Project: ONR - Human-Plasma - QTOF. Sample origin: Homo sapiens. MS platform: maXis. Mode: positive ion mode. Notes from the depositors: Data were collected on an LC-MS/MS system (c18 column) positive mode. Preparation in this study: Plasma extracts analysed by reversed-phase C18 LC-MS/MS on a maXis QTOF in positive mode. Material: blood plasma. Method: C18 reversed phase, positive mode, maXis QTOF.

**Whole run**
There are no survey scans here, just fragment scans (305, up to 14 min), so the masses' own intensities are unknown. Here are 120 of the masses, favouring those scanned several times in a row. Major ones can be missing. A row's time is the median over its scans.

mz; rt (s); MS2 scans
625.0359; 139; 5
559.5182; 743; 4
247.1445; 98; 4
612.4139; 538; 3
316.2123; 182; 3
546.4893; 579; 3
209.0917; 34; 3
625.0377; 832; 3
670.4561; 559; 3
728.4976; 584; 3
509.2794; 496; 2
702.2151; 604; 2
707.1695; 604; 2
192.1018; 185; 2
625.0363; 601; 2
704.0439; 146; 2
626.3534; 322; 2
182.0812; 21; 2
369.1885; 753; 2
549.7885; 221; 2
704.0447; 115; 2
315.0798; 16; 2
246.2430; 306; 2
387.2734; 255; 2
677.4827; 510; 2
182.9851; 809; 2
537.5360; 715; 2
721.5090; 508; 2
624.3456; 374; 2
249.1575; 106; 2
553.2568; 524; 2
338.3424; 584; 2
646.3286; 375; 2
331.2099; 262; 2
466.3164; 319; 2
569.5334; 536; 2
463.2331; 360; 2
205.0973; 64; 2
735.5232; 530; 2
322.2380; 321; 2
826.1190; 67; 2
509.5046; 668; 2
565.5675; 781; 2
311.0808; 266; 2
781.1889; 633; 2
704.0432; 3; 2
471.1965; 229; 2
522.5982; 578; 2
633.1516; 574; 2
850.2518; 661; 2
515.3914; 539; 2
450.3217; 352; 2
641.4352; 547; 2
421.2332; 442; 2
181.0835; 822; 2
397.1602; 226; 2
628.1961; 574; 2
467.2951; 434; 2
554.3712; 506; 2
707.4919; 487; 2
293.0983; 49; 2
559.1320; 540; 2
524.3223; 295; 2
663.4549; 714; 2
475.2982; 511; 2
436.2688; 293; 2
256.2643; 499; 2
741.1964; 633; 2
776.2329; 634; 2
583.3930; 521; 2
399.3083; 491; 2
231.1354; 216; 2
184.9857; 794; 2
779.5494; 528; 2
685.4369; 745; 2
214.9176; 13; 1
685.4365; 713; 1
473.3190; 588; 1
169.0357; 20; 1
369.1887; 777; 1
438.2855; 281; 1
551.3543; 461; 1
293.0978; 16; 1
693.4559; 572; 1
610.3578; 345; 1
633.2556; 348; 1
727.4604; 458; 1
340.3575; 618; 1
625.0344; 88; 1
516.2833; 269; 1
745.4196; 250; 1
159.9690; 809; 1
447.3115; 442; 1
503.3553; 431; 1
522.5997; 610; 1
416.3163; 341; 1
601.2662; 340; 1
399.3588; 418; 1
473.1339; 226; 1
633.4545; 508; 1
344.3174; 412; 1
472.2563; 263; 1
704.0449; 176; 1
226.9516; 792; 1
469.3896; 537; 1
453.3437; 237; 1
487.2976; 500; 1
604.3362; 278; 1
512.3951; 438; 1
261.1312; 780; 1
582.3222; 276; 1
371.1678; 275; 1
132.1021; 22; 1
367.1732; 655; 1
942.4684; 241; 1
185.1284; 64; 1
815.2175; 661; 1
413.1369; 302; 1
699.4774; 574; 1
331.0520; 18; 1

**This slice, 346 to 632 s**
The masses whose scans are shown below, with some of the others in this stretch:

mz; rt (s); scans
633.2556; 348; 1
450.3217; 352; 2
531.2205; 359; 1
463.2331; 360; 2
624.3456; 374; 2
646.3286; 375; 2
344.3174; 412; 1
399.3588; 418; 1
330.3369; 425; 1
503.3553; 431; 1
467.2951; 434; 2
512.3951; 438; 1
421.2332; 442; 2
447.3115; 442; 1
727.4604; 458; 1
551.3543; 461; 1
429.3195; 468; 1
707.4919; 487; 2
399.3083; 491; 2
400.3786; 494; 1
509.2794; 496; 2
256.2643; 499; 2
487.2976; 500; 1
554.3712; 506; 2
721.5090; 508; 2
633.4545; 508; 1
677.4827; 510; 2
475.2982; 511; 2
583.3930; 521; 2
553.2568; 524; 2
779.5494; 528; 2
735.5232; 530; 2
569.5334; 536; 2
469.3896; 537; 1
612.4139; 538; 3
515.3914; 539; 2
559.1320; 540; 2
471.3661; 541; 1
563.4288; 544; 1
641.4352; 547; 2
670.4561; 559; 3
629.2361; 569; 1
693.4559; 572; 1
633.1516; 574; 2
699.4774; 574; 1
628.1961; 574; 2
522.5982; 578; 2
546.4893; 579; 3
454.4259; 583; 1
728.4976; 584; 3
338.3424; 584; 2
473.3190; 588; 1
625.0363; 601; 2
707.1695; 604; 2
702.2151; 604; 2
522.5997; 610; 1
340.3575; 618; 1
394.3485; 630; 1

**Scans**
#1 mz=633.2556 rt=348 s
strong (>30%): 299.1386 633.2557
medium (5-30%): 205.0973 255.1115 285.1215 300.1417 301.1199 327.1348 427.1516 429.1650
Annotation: Tentative composition C33H37N4O9+.
Peak formulas, by exact mass:
- 205.0973 = C11H13N2O2+
- 299.1386 = C17H19N2O3+
- 327.1348 = C18H19N2O4+
- 427.1516 = C22H23N2O7+
- 429.1650 = C22H25N2O7+
- 633.2557 = C33H37N4O9+ precursor

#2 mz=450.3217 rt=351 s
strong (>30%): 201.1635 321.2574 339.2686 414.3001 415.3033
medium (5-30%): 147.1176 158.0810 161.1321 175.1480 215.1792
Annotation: [M+H]+ of C26H43NO5, probably Glycoursodeoxycholic acid, CC(CCC(=O)NCC(=O)O)C1CCC2C3C(O)CC4CC(O)CCC4(C)C3CCC12C. Class: Steroids and steroid derivatives.
Peak formulas, by exact mass:
- 147.1176 = C11H15+
- 158.0810 = C7H12NO3+
- 161.1321 = C12H17+
- 175.1480 = C13H19+
- 201.1635 = C15H21+
- 215.1792 = C16H23+
- 321.2574 = C24H33+
- 339.2686 = C24H35O+
- 414.3001 = C26H40NO3+
Possible structures for C26H43NO5 [M+H]+ (probability):
- Glycoursodeoxycholic acid, CC(CCC(=O)NCC(=O)O)C1CCC2C3C(O)CC4CC(O)CCC4(C)C3CCC12C: 0.84
- glycodeoxycholic acid, CC(CCC(=O)NCC(=O)O)C1CCC2C3CCC4CC(O)CCC4(C)C3CC(O)C12C: 0.03
- none of these: 0.13

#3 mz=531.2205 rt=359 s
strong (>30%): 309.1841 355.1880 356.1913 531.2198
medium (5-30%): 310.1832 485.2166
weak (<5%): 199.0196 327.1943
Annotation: Ion C26H36NaO10+, likely [M+Na]+ of C26H36O10; structure open.
Peak formulas, by exact mass:
- 309.1841 = C21H25O2+
- 327.1943 = C19H28NaO3+
- 355.1880 = C20H28NaO4+
- 485.2166 = C25H34NaO8+
- 531.2198 = C26H36NaO10+ precursor

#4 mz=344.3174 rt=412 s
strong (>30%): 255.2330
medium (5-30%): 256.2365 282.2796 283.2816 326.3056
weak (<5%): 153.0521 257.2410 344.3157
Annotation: Ion C20H42NO3+, likely [M]+ of C20H42NO3; structure open.
Peak formulas, by exact mass:
- 255.2330 = C16H31O2+
- 282.2796 = C18H36NO+
- 326.3056 = C20H40NO2+
- 344.3157 = C20H42NO3+ precursor
Possible structures for C20H42NO3 [M]+ (probability):
- CCCCCCCCCCCCCC(=O)OCC[N+](C)(C)CCO (in silico): 0.13
- none of these: 0.87

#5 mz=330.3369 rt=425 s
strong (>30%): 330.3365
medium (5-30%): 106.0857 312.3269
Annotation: Composition C20H44NO2+; not identified further.
Peak formulas, by exact mass:
- 312.3269 = C20H42NO+
- 330.3365 = C20H44NO2+ precursor

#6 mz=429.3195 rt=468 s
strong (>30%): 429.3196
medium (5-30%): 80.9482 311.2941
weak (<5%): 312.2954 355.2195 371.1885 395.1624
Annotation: Tentative composition C24H45O6+. This scan alone may not settle the call.

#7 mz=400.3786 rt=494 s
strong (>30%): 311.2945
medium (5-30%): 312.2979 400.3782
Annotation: [M]+ of C24H50NO3; a weak lead is 2-hydroxyethyl-dimethyl-(2-octadecanoyloxyethyl)azanium, CCCCCCCCCCCCCCCCCC(=O)OCC[N+](C)(C)CCO or something close to it.
Peak formulas, by exact mass:
- 311.2945 = C20H39O2+
- 400.3782 = C24H50NO3+ precursor

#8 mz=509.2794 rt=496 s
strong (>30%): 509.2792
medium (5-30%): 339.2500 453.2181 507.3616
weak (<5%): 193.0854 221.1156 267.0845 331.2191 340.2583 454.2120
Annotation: Tentative composition C29H43NaO4P+. This ion alone may not settle the call.

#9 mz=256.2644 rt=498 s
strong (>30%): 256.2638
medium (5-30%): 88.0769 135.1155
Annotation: Tentative composition C16H34NO+. This scan alone may not settle the call.

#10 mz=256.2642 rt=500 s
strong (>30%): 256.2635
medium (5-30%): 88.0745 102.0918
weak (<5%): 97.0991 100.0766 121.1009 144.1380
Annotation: Likely Palmitamide, CCCCCCCCCCCCCCCC(N)=O or a close isomer (C16H33NO, [M+H]+).
Peak formulas, by exact mass:
- 100.0766 = C5H10NO+
- 102.0918 = C5H12NO+
- 121.1009 = C9H13+
- 144.1380 = C8H18NO+
- 256.2635 = C16H34NO+ precursor

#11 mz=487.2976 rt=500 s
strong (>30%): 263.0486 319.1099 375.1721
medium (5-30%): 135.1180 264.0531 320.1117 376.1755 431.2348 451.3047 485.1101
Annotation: Tentatively CC(C)(C)c1cc2c(c(C(C)(C)C)c1)OP(=O)(O)Oc1c(cc(C(C)(C)C)cc1C(C)(C)C)C2 (C29H43O4P, [M+H]+). Class: Organic phosphoric acids and derivatives.
Peak formulas, by exact mass:
- 135.1180 = C10H15+
- 319.1099 = C17H20O4P+
- 375.1721 = C21H28O4P+
- 431.2348 = C25H36O4P+
Possible structures for C29H43O4P [M+H]+ (probability):
- CC(C)(C)c1cc2c(c(C(C)(C)C)c1)OP(=O)(O)Oc1c(cc(C(C)(C)C)cc1C(C)(C)C)C2: 0.58
- none of these: 0.42

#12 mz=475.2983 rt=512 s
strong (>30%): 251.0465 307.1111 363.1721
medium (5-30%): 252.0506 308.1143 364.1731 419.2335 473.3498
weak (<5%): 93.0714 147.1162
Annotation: Ion C28H44O4P+, likely [M+H]+ of C28H43O4P; structure open.
Peak formulas, by exact mass:
- 251.0465 = C12H12O4P+
- 363.1721 = C20H28O4P+
- 419.2335 = C24H36O4P+

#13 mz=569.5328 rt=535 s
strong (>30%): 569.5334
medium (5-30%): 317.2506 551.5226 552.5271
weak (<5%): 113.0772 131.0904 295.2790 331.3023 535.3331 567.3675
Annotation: Mass differences fit H2O to 551.5226. No confident formula. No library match.

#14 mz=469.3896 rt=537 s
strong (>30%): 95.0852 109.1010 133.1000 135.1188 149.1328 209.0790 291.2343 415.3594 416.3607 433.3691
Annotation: Tentative composition C28H53O5+. This scan alone may not settle the call.

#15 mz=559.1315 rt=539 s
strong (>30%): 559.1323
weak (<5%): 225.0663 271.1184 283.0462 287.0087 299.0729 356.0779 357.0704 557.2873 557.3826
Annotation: Reads as siloxane background ion. This scan alone may not settle the call.

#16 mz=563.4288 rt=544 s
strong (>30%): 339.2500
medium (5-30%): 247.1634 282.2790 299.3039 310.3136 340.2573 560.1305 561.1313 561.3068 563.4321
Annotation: Tentative composition C32H60NaO6+. This scan alone may not settle the call.

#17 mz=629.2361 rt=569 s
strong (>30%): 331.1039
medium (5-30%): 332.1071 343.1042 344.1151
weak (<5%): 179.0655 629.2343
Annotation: No confident formula. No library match.

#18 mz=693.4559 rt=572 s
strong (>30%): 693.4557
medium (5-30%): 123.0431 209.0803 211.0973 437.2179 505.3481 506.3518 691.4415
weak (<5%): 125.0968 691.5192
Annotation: Composition C37H66NaO10+; not identified further. This scan alone may not settle the call.

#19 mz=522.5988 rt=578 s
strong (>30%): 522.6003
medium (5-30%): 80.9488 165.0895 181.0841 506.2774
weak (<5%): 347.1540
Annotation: Tentative composition C36H76N+.

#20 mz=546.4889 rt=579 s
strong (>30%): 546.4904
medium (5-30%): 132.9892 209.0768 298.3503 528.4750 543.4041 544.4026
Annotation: Tentative composition C35H64NO3+. This scan alone may not settle the call.

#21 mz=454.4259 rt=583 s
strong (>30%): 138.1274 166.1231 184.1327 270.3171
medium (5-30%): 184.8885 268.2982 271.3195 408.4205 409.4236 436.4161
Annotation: Composition C28H56NO3+; not identified further.
Peak formulas, by exact mass:
- 138.1274 = C9H16N+
- 166.1231 = C10H16NO+
- 184.1327 = C10H18NO2+
- 408.4205 = C27H54NO+
- 436.4161 = C28H54NO2+

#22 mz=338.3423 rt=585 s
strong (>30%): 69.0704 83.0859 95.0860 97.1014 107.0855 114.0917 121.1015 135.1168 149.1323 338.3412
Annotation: Ion C22H44NO+, likely [M+H]+ of C22H43NO; structure open.
Peak formulas, by exact mass:
- 69.0704 = C5H9+
- 83.0859 = C6H11+
- 95.0860 = C7H11+
- 97.1014 = C7H13+
- 107.0855 = C8H11+
- 114.0917 = C6H12NO+
- 121.1015 = C9H13+
- 135.1168 = C10H15+
- 149.1323 = C11H17+
- 338.3412 = C22H44NO+ precursor

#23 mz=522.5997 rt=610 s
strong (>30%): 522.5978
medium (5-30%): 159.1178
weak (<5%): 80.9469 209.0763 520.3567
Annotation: Tentative composition C36H76N+. This scan alone may not settle the call.

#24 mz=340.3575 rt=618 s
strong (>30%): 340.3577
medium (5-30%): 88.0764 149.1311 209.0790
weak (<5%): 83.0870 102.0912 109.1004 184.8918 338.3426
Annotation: Tentative composition C22H46NO+.

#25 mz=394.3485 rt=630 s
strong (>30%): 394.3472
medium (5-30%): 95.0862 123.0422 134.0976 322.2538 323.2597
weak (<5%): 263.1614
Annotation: Composition C28H44N+; not identified further. This scan alone may not settle the call.

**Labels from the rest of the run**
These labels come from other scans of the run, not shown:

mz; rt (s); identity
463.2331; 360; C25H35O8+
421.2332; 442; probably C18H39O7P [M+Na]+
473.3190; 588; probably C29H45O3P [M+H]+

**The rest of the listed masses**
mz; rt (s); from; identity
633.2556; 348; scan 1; tentatively C33H37N4O9+
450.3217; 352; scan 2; likely Glycoursodeoxycholic acid, C26H43NO5 [M+H]+
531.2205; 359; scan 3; probably C26H36O10 [M+Na]+
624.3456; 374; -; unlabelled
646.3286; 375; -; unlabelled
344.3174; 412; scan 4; probably C20H42NO3 [M]+
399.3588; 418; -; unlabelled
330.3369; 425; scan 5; C20H44NO2+
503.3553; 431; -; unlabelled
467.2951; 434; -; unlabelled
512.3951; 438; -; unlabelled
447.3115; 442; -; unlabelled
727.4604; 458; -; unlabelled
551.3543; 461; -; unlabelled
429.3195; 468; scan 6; tentatively C24H45O6+
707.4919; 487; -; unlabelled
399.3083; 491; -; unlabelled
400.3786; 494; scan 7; tentatively 2-hydroxyethyl-dimethyl-(2-octadecanoyloxyethyl)azanium or an isomer, C24H50NO3 [M]+, usually a lab contaminant
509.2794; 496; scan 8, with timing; probably [M+Na]+ of the molecule that gives 487.2976 (C29H43O4P), usually a lab contaminant
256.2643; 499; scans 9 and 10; likely Palmitamide or an isomer, C16H33NO [M+H]+, usually a lab contaminant
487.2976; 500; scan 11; tentatively CC(C)(C)c1cc2c(c(C(C)(C)C)c1)OP(=O)(O)Oc1c(cc(C(C)(C)C)cc1C(C)(C)C)C2, C29H43O4P [M+H]+, usually a lab contaminant
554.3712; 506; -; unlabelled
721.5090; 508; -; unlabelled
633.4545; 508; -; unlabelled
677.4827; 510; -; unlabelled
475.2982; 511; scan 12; probably C28H43O4P [M+H]+
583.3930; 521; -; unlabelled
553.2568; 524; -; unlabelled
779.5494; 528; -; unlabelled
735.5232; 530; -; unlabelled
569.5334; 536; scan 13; unlabelled
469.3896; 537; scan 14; tentatively C28H53O5+
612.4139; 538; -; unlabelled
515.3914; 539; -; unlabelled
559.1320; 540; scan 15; probably a siloxane background ion
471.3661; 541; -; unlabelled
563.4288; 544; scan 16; tentatively C32H60NaO6+
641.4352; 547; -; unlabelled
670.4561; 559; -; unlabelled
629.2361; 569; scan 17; unlabelled
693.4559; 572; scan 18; probably C37H66NaO10+
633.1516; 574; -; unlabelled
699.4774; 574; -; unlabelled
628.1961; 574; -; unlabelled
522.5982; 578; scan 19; tentatively C36H76N+
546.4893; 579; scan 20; tentatively C35H64NO3+
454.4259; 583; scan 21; C28H56NO3+
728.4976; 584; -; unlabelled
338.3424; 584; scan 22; probably C22H43NO [M+H]+
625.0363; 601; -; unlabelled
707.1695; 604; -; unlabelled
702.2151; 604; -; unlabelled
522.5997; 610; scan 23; tentatively C36H76N+
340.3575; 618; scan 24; tentatively C22H46NO+
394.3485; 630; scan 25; probably C28H44N+

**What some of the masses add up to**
- At 500 s, 2 masses probably come from one molecule, tentatively CC(C)(C)c1cc2c(c(C(C)(C)C)c1)OP(=O)(O)Oc1c(cc(C(C)(C)C)cc1C(C)(C)C)C2 (C29H43O4P), usually a lab contaminant: 487.2976 [M+H]+ and 509.2794 [M+Na]+.